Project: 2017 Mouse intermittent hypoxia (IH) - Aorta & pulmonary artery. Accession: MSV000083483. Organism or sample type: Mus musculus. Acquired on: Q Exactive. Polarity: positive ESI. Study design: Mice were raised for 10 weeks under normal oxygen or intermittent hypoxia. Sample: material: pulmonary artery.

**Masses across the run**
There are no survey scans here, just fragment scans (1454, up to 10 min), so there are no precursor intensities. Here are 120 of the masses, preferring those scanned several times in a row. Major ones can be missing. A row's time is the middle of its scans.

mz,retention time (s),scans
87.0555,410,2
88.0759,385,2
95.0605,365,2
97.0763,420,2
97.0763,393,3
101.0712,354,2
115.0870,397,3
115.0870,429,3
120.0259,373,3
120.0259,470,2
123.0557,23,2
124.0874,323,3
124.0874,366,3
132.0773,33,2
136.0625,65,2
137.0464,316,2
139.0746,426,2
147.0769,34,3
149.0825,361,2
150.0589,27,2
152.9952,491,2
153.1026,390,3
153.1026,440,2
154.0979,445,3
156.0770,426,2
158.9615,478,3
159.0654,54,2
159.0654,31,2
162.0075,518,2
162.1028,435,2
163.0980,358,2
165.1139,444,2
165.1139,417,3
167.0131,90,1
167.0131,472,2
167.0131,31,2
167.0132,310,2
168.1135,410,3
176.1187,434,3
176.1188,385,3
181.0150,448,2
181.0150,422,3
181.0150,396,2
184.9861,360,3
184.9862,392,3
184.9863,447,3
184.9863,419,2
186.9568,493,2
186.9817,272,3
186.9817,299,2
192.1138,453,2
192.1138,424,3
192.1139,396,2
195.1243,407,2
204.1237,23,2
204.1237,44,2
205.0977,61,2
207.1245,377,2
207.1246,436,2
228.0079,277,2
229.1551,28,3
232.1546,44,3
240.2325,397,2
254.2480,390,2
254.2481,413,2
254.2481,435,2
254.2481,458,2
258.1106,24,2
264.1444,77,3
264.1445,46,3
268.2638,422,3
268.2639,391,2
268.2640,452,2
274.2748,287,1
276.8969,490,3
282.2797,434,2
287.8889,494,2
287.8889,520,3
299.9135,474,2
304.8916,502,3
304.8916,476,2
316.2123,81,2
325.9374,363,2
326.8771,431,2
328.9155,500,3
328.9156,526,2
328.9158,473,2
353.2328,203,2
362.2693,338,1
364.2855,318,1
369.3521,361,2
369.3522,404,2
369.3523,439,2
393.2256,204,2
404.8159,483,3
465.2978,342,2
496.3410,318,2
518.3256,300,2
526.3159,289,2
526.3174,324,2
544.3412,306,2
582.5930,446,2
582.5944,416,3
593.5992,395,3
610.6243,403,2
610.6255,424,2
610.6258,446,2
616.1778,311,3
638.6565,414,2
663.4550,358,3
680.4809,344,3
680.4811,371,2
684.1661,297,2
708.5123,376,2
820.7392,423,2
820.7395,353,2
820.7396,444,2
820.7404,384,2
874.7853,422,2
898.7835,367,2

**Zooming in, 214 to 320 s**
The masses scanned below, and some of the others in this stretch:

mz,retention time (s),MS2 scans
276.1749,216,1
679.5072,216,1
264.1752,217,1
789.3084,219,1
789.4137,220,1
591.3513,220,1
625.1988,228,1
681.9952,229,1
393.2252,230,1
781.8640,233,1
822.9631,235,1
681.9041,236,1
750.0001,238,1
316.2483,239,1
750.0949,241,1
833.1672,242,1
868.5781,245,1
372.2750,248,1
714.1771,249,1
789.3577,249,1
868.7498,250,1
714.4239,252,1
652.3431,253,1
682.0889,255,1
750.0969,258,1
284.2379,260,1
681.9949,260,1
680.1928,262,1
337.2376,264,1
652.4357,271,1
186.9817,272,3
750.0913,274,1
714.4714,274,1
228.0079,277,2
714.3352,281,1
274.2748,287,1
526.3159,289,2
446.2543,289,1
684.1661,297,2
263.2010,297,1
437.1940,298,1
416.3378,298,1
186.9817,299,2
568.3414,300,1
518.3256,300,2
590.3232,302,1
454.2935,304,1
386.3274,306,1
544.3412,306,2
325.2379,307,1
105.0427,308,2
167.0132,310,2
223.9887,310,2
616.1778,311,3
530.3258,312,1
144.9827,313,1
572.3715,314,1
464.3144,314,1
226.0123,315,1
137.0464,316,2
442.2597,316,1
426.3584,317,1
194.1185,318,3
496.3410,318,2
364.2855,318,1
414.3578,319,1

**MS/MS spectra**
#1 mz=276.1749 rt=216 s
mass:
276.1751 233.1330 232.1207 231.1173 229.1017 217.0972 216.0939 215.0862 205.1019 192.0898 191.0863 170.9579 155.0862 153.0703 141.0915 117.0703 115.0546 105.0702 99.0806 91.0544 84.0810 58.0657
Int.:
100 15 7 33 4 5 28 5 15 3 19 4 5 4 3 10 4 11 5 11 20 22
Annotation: [M+H]+ of C20H21N, probably cyclobenzaprine, CN(C)CCC=C1c2ccccc2C=Cc2ccccc21.
Chance of each structure for C20H21N [M+H]+: cyclobenzaprine, CN(C)CCC=C1c2ccccc2C=Cc2ccccc21 (72%); other (28%)
Assigned peaks: m/z 276.1751 C20H22N+ precursor; m/z 233.1330 C18H17+; m/z 231.1173 C18H15+; m/z 216.0939 C17H12+•; m/z 205.1019 C16H13+; m/z 191.0863 C15H11+; m/z 155.0862 C12H11+; m/z 153.0703 C12H9+; m/z 117.0703 C9H9+; m/z 115.0546 C9H7+; m/z 105.0702 C8H9+; m/z 91.0544 C7H7+ benzyl/tropylium; m/z 84.0810 C5H10N+; m/z 58.0657 C3H8N+ dimethyliminium

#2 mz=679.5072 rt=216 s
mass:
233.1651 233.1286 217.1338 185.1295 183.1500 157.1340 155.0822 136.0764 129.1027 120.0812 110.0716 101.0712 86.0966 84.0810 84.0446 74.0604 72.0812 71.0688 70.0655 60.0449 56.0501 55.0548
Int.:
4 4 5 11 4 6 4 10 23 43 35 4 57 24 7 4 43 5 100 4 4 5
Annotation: Fragments with one fitting formula: 157.1340 C8H17N2O+, 136.0764 C8H10NO+, 129.1027 C6H13N2O+, 120.0812 C8H10N+, 110.0716 C5H8N3+, 86.0966 C5H12N+, 84.0810 C5H10N+, 84.0446 C4H6NO+, 72.0812 C4H10N+, 70.0655 C4H8N+. Commonly read as 120.0812 (phenylalanine immonium), 110.0716 (histidine immonium), 86.0966 (leucine or isoleucine immonium), though other structures fit. Formula: undetermined. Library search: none.

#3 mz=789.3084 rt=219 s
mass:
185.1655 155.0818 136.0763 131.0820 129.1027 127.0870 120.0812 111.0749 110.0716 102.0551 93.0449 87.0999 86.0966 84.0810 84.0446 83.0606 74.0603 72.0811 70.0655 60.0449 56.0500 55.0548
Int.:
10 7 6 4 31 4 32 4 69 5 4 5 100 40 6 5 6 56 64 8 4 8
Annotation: Fragments with one fitting formula: 155.0818 C7H11N2O2+, 136.0763 C8H10NO+, 129.1027 C6H13N2O+, 120.0812 C8H10N+, 110.0716 C5H8N3+, 86.0966 C5H12N+, 84.0810 C5H10N+, 84.0446 C4H6NO+, 83.0606 C4H7N2+, 74.0603 C3H8NO+, 72.0811 C4H10N+, 70.0655 C4H8N+, 60.0449 C2H6NO+, 55.0548 C4H7+. Commonly read as 120.0812 (phenylalanine immonium), 110.0716 (histidine immonium), 86.0966 (leucine or isoleucine immonium), though other structures fit. Formula: undetermined. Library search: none.

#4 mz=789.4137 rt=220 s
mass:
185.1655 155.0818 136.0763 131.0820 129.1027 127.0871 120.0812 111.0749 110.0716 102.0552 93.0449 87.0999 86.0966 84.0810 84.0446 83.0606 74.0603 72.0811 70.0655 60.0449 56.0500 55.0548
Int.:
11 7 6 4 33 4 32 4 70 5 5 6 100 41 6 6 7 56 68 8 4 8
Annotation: Fragments with one fitting formula: 155.0818 C7H11N2O2+, 136.0763 C8H10NO+, 129.1027 C6H13N2O+, 120.0812 C8H10N+, 110.0716 C5H8N3+, 86.0966 C5H12N+, 84.0810 C5H10N+, 84.0446 C4H6NO+, 83.0606 C4H7N2+, 74.0603 C3H8NO+, 72.0811 C4H10N+, 70.0655 C4H8N+, 60.0449 C2H6NO+, 55.0548 C4H7+. Commonly read as 120.0812 (phenylalanine immonium), 110.0716 (histidine immonium), 86.0966 (leucine or isoleucine immonium), though other structures fit. Formula: undetermined. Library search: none.

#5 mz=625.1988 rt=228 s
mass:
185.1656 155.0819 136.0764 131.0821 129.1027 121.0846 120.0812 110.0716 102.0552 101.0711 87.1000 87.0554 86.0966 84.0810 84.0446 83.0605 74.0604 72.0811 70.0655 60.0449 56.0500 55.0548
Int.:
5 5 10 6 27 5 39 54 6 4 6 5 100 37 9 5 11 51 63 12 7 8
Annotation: Fragments with one fitting formula: 155.0819 C7H11N2O2+, 136.0764 C8H10NO+, 131.0821 C5H11N2O2+, 129.1027 C6H13N2O+, 120.0812 C8H10N+, 110.0716 C5H8N3+, 102.0552 C4H8NO2+, 86.0966 C5H12N+, 84.0810 C5H10N+, 84.0446 C4H6NO+, 74.0604 C3H8NO+, 72.0811 C4H10N+, 70.0655 C4H8N+, 60.0449 C2H6NO+, 56.0500 C3H6N+, 55.0548 C4H7+. Commonly read as 120.0812 (phenylalanine immonium), 110.0716 (histidine immonium), 86.0966 (leucine or isoleucine immonium), though other structures fit. Formula: undetermined. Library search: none.

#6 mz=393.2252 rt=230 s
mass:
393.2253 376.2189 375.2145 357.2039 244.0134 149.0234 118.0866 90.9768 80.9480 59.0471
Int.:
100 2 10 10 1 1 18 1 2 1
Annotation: Losses from the precursor: H2O to 375.2145, 2 H2O to 357.2039. Fragments with one fitting formula: 118.0866 C5H12NO2+. Formula: undetermined. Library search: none.

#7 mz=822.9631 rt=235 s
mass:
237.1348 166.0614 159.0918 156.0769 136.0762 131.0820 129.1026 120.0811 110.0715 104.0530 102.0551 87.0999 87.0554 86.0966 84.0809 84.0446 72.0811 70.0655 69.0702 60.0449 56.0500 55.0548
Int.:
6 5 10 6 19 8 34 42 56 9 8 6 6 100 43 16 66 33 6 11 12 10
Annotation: Fragments with one fitting formula: 159.0918 C10H11N2+, 156.0769 C6H10N3O2+, 136.0762 C8H10NO+, 131.0820 C5H11N2O2+, 129.1026 C6H13N2O+, 120.0811 C8H10N+, 110.0715 C5H8N3+, 102.0551 C4H8NO2+, 87.0554 C3H7N2O+, 86.0966 C5H12N+, 84.0809 C5H10N+, 84.0446 C4H6NO+, 72.0811 C4H10N+, 70.0655 C4H8N+, 69.0702 C5H9+, 60.0449 C2H6NO+, 56.0500 C3H6N+, 55.0548 C4H7+. Commonly read as 136.0762 (tyrosine immonium), 120.0811 (phenylalanine immonium), 110.0715 (histidine immonium), though other structures fit. Formula: undetermined. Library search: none.

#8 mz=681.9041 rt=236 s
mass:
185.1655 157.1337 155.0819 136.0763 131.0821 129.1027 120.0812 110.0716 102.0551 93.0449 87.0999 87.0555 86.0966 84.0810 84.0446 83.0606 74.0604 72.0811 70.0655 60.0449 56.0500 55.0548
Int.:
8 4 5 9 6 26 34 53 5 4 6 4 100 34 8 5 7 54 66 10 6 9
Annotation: Fragments with one fitting formula: 155.0819 C7H11N2O2+, 136.0763 C8H10NO+, 131.0821 C5H11N2O2+, 129.1027 C6H13N2O+, 120.0812 C8H10N+, 110.0716 C5H8N3+, 102.0551 C4H8NO2+, 86.0966 C5H12N+, 84.0810 C5H10N+, 84.0446 C4H6NO+, 74.0604 C3H8NO+, 72.0811 C4H10N+, 70.0655 C4H8N+, 60.0449 C2H6NO+, 56.0500 C3H6N+, 55.0548 C4H7+. Commonly read as 120.0812 (phenylalanine immonium), 110.0716 (histidine immonium), 86.0966 (leucine or isoleucine immonium), though other structures fit. Formula: undetermined. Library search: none.

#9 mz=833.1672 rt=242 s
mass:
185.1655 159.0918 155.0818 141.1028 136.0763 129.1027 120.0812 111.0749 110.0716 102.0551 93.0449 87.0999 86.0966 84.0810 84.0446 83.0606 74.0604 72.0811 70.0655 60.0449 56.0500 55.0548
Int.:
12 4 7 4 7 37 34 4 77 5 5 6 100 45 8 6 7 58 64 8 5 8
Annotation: Fragments with one fitting formula: 155.0818 C7H11N2O2+, 136.0763 C8H10NO+, 129.1027 C6H13N2O+, 120.0812 C8H10N+, 110.0716 C5H8N3+, 86.0966 C5H12N+, 84.0810 C5H10N+, 84.0446 C4H6NO+, 83.0606 C4H7N2+, 74.0604 C3H8NO+, 72.0811 C4H10N+, 70.0655 C4H8N+, 60.0449 C2H6NO+, 55.0548 C4H7+. Commonly read as 120.0812 (phenylalanine immonium), 110.0716 (histidine immonium), 86.0966 (leucine or isoleucine immonium), though other structures fit. Formula: undetermined. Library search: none.

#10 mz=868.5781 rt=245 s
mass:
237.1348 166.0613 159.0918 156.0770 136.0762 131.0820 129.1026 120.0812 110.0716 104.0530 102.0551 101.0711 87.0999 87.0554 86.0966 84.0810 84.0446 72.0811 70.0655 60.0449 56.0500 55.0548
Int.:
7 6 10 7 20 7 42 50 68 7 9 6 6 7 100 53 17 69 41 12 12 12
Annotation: Fragments with one fitting formula: 159.0918 C10H11N2+, 156.0770 C6H10N3O2+, 136.0762 C8H10NO+, 131.0820 C5H11N2O2+, 129.1026 C6H13N2O+, 120.0812 C8H10N+, 110.0716 C5H8N3+, 102.0551 C4H8NO2+, 101.0711 C4H9N2O+, 87.0554 C3H7N2O+, 86.0966 C5H12N+, 84.0810 C5H10N+, 84.0446 C4H6NO+, 72.0811 C4H10N+, 70.0655 C4H8N+, 60.0449 C2H6NO+, 56.0500 C3H6N+, 55.0548 C4H7+. Commonly read as 136.0762 (tyrosine immonium), 120.0812 (phenylalanine immonium), 110.0716 (histidine immonium), though other structures fit. Formula: undetermined. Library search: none.

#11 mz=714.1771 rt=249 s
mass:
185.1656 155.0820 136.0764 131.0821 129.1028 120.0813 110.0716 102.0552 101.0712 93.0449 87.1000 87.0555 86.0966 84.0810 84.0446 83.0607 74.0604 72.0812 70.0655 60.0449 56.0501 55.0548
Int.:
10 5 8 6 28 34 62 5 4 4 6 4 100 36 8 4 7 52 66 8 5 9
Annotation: Fragments with one fitting formula: 155.0820 C7H11N2O2+, 136.0764 C8H10NO+, 131.0821 C5H11N2O2+, 129.1028 C6H13N2O+, 120.0813 C8H10N+, 110.0716 C5H8N3+, 86.0966 C5H12N+, 84.0810 C5H10N+, 84.0446 C4H6NO+, 74.0604 C3H8NO+, 72.0812 C4H10N+, 70.0655 C4H8N+, 60.0449 C2H6NO+, 56.0501 C3H6N+, 55.0548 C4H7+. Commonly read as 120.0813 (phenylalanine immonium), 110.0716 (histidine immonium), 86.0966 (leucine or isoleucine immonium), though other structures fit. Formula: undetermined. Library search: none.

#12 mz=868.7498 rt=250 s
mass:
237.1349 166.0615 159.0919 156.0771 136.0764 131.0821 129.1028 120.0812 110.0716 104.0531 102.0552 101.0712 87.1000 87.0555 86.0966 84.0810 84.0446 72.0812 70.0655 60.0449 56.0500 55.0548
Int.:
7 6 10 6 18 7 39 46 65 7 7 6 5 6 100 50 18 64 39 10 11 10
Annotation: Fragments with one fitting formula: 159.0919 C10H11N2+, 156.0771 C6H10N3O2+, 136.0764 C8H10NO+, 131.0821 C5H11N2O2+, 129.1028 C6H13N2O+, 120.0812 C8H10N+, 110.0716 C5H8N3+, 102.0552 C4H8NO2+, 101.0712 C4H9N2O+, 87.0555 C3H7N2O+, 86.0966 C5H12N+, 84.0810 C5H10N+, 84.0446 C4H6NO+, 72.0812 C4H10N+, 70.0655 C4H8N+, 60.0449 C2H6NO+, 56.0500 C3H6N+, 55.0548 C4H7+. Commonly read as 136.0764 (tyrosine immonium), 120.0812 (phenylalanine immonium), 110.0716 (histidine immonium), though other structures fit. Formula: undetermined. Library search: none.

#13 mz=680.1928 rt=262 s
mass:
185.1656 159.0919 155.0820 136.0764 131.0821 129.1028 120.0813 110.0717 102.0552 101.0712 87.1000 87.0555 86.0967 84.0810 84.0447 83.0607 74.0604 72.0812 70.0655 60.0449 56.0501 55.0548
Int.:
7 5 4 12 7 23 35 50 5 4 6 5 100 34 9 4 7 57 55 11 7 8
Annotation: Fragments with one fitting formula: 136.0764 C8H10NO+, 131.0821 C5H11N2O2+, 129.1028 C6H13N2O+, 120.0813 C8H10N+, 110.0717 C5H8N3+, 102.0552 C4H8NO2+, 86.0967 C5H12N+, 84.0810 C5H10N+, 84.0447 C4H6NO+, 74.0604 C3H8NO+, 72.0812 C4H10N+, 70.0655 C4H8N+, 60.0449 C2H6NO+, 56.0501 C3H6N+, 55.0548 C4H7+. Commonly read as 120.0813 (phenylalanine immonium), 110.0717 (histidine immonium), 86.0967 (leucine or isoleucine immonium), though other structures fit. Formula: undetermined. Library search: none.

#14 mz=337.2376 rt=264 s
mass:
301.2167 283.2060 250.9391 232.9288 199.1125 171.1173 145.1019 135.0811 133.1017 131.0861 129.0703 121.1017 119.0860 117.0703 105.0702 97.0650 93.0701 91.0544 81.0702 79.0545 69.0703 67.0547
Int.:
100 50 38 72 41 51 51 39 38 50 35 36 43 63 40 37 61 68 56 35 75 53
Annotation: Ion C20H33O4+, likely [M+H]+ of C20H32O4; structure open.
Chance of each structure for C20H32O4 [M+H]+: PGB1, CCCCCC(O)C=CC1=C(CCCCCCC(=O)O)C(=O)CC1 (16%); other (84%)
Assigned peaks: m/z 301.2167 C20H29O2+; m/z 283.2060 C20H27O+; m/z 171.1173 C13H15+; m/z 145.1019 C11H13+; m/z 135.0811 C9H11O+; m/z 133.1017 C10H13+; m/z 131.0861 C10H11+; m/z 129.0703 C10H9+; m/z 121.1017 C9H13+; m/z 119.0860 C9H11+; m/z 117.0703 C9H9+; m/z 105.0702 C8H9+; m/z 97.0650 C6H9O+; m/z 93.0701 C7H9+; m/z 91.0544 C7H7+; m/z 81.0702 C6H9+; m/z 79.0545 C6H7+; m/z 69.0703 C5H9+; m/z 67.0547 C5H7+

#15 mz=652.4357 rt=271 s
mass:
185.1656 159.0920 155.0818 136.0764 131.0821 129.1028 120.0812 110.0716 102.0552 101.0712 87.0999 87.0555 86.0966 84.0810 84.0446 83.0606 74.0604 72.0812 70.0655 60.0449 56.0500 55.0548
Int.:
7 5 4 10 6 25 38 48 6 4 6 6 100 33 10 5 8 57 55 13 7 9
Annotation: Fragments with one fitting formula: 136.0764 C8H10NO+, 131.0821 C5H11N2O2+, 129.1028 C6H13N2O+, 120.0812 C8H10N+, 110.0716 C5H8N3+, 102.0552 C4H8NO2+, 87.0555 C3H7N2O+, 86.0966 C5H12N+, 84.0810 C5H10N+, 84.0446 C4H6NO+, 74.0604 C3H8NO+, 72.0812 C4H10N+, 70.0655 C4H8N+, 60.0449 C2H6NO+, 56.0500 C3H6N+, 55.0548 C4H7+. Commonly read as 120.0812 (phenylalanine immonium), 110.0716 (histidine immonium), 86.0966 (leucine or isoleucine immonium), though other structures fit. Formula: undetermined. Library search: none.

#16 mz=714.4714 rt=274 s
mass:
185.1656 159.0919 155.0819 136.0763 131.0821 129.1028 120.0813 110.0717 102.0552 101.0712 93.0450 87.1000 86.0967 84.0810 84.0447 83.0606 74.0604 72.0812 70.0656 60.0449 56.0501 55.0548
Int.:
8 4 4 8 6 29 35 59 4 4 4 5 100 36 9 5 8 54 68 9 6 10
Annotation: Fragments with one fitting formula: 136.0763 C8H10NO+, 131.0821 C5H11N2O2+, 129.1028 C6H13N2O+, 120.0813 C8H10N+, 110.0717 C5H8N3+, 86.0967 C5H12N+, 84.0810 C5H10N+, 84.0447 C4H6NO+, 83.0606 C4H7N2+, 74.0604 C3H8NO+, 72.0812 C4H10N+, 70.0656 C4H8N+, 60.0449 C2H6NO+, 56.0501 C3H6N+, 55.0548 C4H7+. Commonly read as 120.0813 (phenylalanine immonium), 110.0717 (histidine immonium), 86.0967 (leucine or isoleucine immonium), though other structures fit. Formula: undetermined. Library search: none.

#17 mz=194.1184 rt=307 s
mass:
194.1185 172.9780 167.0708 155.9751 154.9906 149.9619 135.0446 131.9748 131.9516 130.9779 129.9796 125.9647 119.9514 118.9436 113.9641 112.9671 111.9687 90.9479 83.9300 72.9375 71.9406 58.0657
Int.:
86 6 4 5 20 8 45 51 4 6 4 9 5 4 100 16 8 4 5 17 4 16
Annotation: Losses from the precursor: C3H9N to 135.0446. Fragments with one fitting formula: 58.0657 C3H8N+. Formula: undetermined. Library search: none.

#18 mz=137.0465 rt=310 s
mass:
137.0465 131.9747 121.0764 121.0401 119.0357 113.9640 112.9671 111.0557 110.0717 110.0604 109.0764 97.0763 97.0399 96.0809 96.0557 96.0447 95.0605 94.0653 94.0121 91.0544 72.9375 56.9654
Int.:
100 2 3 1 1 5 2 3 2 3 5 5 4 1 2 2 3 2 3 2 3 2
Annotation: Tentative composition C5H5N4O+. This scan alone may not settle the call.

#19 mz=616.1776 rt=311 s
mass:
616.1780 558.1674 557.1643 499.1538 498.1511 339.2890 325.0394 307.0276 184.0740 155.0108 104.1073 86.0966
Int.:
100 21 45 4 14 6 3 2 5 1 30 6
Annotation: Fragments with one fitting formula: 104.1073 C5H14NO+, 86.0966 C5H12N+. Commonly read as 104.1073 (choline), though other structures fit. Formula: undetermined. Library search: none.

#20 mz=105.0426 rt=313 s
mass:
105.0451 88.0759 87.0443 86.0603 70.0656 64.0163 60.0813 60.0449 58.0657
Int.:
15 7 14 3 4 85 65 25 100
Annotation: Ion formula C4H6N2Na+; adduct and structure open. Another ion of the same compound would help confirm this.

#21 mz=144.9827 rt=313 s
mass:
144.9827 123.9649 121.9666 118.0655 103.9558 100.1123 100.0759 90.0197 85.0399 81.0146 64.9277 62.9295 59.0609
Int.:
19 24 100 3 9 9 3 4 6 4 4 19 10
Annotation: Reads as inorganic or metal-containing ion.

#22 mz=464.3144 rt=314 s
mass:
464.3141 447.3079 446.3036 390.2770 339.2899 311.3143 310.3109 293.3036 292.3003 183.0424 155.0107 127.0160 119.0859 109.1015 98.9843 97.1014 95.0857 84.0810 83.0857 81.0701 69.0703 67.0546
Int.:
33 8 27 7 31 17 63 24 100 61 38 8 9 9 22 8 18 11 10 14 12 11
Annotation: A weak lead: LPE O-18:2, C23H46NO6P, [M+H]+.
Assigned peaks: m/z 464.3141 C23H47NO6P+ precursor; m/z 446.3036 C23H45NO5P+; m/z 390.2770 C20H41NO4P+; m/z 339.2899 C21H39O3+; m/z 310.3109 C20H40NO+; m/z 292.3003 C20H38N+; m/z 183.0424 C5H12O5P+; m/z 155.0107 C3H8O5P+; m/z 127.0160 C2H8O4P+; m/z 119.0859 C9H11+; m/z 109.1015 C8H13+; m/z 98.9843 H4O4P+; m/z 97.1014 C7H13+; m/z 95.0857 C7H11+; m/z 84.0810 C5H10N+; m/z 83.0857 C6H11+; m/z 81.0701 C6H9+; m/z 69.0703 C5H9+; m/z 67.0546 C5H7+

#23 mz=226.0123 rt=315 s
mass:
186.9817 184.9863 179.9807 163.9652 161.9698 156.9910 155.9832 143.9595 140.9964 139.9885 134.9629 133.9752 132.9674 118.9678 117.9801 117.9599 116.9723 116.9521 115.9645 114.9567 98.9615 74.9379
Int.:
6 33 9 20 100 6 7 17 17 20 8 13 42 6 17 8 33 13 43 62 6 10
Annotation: Reads as inorganic or metal-containing ion.

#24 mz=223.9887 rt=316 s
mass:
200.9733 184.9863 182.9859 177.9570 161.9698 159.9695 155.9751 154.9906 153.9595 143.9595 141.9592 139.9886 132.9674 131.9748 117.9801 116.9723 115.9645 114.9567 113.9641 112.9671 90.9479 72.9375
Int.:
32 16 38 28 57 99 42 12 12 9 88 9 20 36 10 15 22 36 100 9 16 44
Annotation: Reads as inorganic or metal-containing ion.

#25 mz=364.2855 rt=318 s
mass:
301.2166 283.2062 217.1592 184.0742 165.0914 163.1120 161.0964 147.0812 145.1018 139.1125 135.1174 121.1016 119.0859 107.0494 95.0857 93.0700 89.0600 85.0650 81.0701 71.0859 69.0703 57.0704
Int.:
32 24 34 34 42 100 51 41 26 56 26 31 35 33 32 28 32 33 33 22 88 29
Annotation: Formula C22H37NO3 ([M+H]+), rings plus double bonds: 5. No structure assigned.
Assigned peaks: m/z 301.2166 C20H29O2+; m/z 283.2062 C20H27O+; m/z 217.1592 C15H21O+; m/z 165.0914 C10H13O2+; m/z 163.1120 C11H15O+; m/z 161.0964 C11H13O+; m/z 147.0812 C10H11O+; m/z 145.1018 C11H13+; m/z 139.1125 C9H15O+; m/z 135.1174 C10H15+; m/z 121.1016 C9H13+; m/z 119.0859 C9H11+; m/z 107.0494 C7H7O+; m/z 95.0857 C7H11+; m/z 93.0700 C7H9+; m/z 85.0650 C5H9O+; m/z 81.0701 C6H9+; m/z 71.0859 C5H11+; m/z 69.0703 C5H9+; m/z 57.0704 C4H9+

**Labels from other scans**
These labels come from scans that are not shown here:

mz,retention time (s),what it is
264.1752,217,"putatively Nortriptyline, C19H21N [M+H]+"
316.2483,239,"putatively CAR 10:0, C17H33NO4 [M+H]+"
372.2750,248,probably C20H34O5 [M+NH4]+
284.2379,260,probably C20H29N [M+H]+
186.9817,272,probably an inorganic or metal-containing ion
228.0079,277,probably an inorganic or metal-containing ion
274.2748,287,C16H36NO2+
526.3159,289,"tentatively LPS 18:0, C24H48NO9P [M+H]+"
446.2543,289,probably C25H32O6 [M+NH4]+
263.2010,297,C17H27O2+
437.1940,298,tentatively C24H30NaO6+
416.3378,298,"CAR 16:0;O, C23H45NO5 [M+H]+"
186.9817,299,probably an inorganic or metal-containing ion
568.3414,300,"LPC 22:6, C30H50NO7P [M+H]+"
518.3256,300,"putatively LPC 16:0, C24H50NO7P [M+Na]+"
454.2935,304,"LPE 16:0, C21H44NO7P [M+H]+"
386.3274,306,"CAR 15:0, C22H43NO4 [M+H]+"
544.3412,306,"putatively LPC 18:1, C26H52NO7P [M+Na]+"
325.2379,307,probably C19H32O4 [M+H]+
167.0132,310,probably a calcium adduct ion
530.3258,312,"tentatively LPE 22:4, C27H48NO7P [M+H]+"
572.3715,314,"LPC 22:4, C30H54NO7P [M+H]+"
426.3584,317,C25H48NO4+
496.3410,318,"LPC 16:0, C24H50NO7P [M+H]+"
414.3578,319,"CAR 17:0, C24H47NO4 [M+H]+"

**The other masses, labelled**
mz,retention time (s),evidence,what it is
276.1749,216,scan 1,"likely cyclobenzaprine, C20H21N [M+H]+"
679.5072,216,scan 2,unknown
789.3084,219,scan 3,unknown
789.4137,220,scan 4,unknown
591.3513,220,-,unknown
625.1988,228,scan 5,unknown
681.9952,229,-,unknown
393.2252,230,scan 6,unknown
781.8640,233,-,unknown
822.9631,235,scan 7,unknown
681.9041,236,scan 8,unknown
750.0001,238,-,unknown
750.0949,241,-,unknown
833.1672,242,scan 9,unknown
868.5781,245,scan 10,unknown
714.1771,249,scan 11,unknown
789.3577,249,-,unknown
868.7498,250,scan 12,unknown
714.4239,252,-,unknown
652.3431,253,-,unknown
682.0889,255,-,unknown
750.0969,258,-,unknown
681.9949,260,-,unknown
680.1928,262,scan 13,unknown
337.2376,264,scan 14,probably C20H32O4 [M+H]+
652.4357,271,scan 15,unknown
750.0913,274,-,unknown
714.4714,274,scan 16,unknown
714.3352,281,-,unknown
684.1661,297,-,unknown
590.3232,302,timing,probably [M+Na]+ of the molecule that gives 568.3414 (LPC 22:6)
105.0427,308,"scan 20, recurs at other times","probably C4H6N2Na+ (perhaps background, or a peak's tail)"
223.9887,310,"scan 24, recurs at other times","probably an inorganic or metal-containing ion (perhaps background, or a peak's tail)"
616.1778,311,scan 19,unknown
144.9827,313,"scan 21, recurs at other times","probably an inorganic or metal-containing ion (perhaps background, or a peak's tail)"
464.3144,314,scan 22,"tentatively LPE O-18:2, C23H46NO6P [M+H]+"
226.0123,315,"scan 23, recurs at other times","probably an inorganic or metal-containing ion (perhaps background, or a peak's tail)"
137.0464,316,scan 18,tentatively C5H5N4O+
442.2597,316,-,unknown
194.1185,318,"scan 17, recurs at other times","unknown (perhaps background, or a peak's tail)"
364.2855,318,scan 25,probably C22H37NO3 [M+H]+

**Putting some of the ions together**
- At 300 s, 2 masses probably come from one molecule, LPC 22:6 (C30H50NO7P): 568.3414 [M+H]+ and 590.3232 [M+Na]+.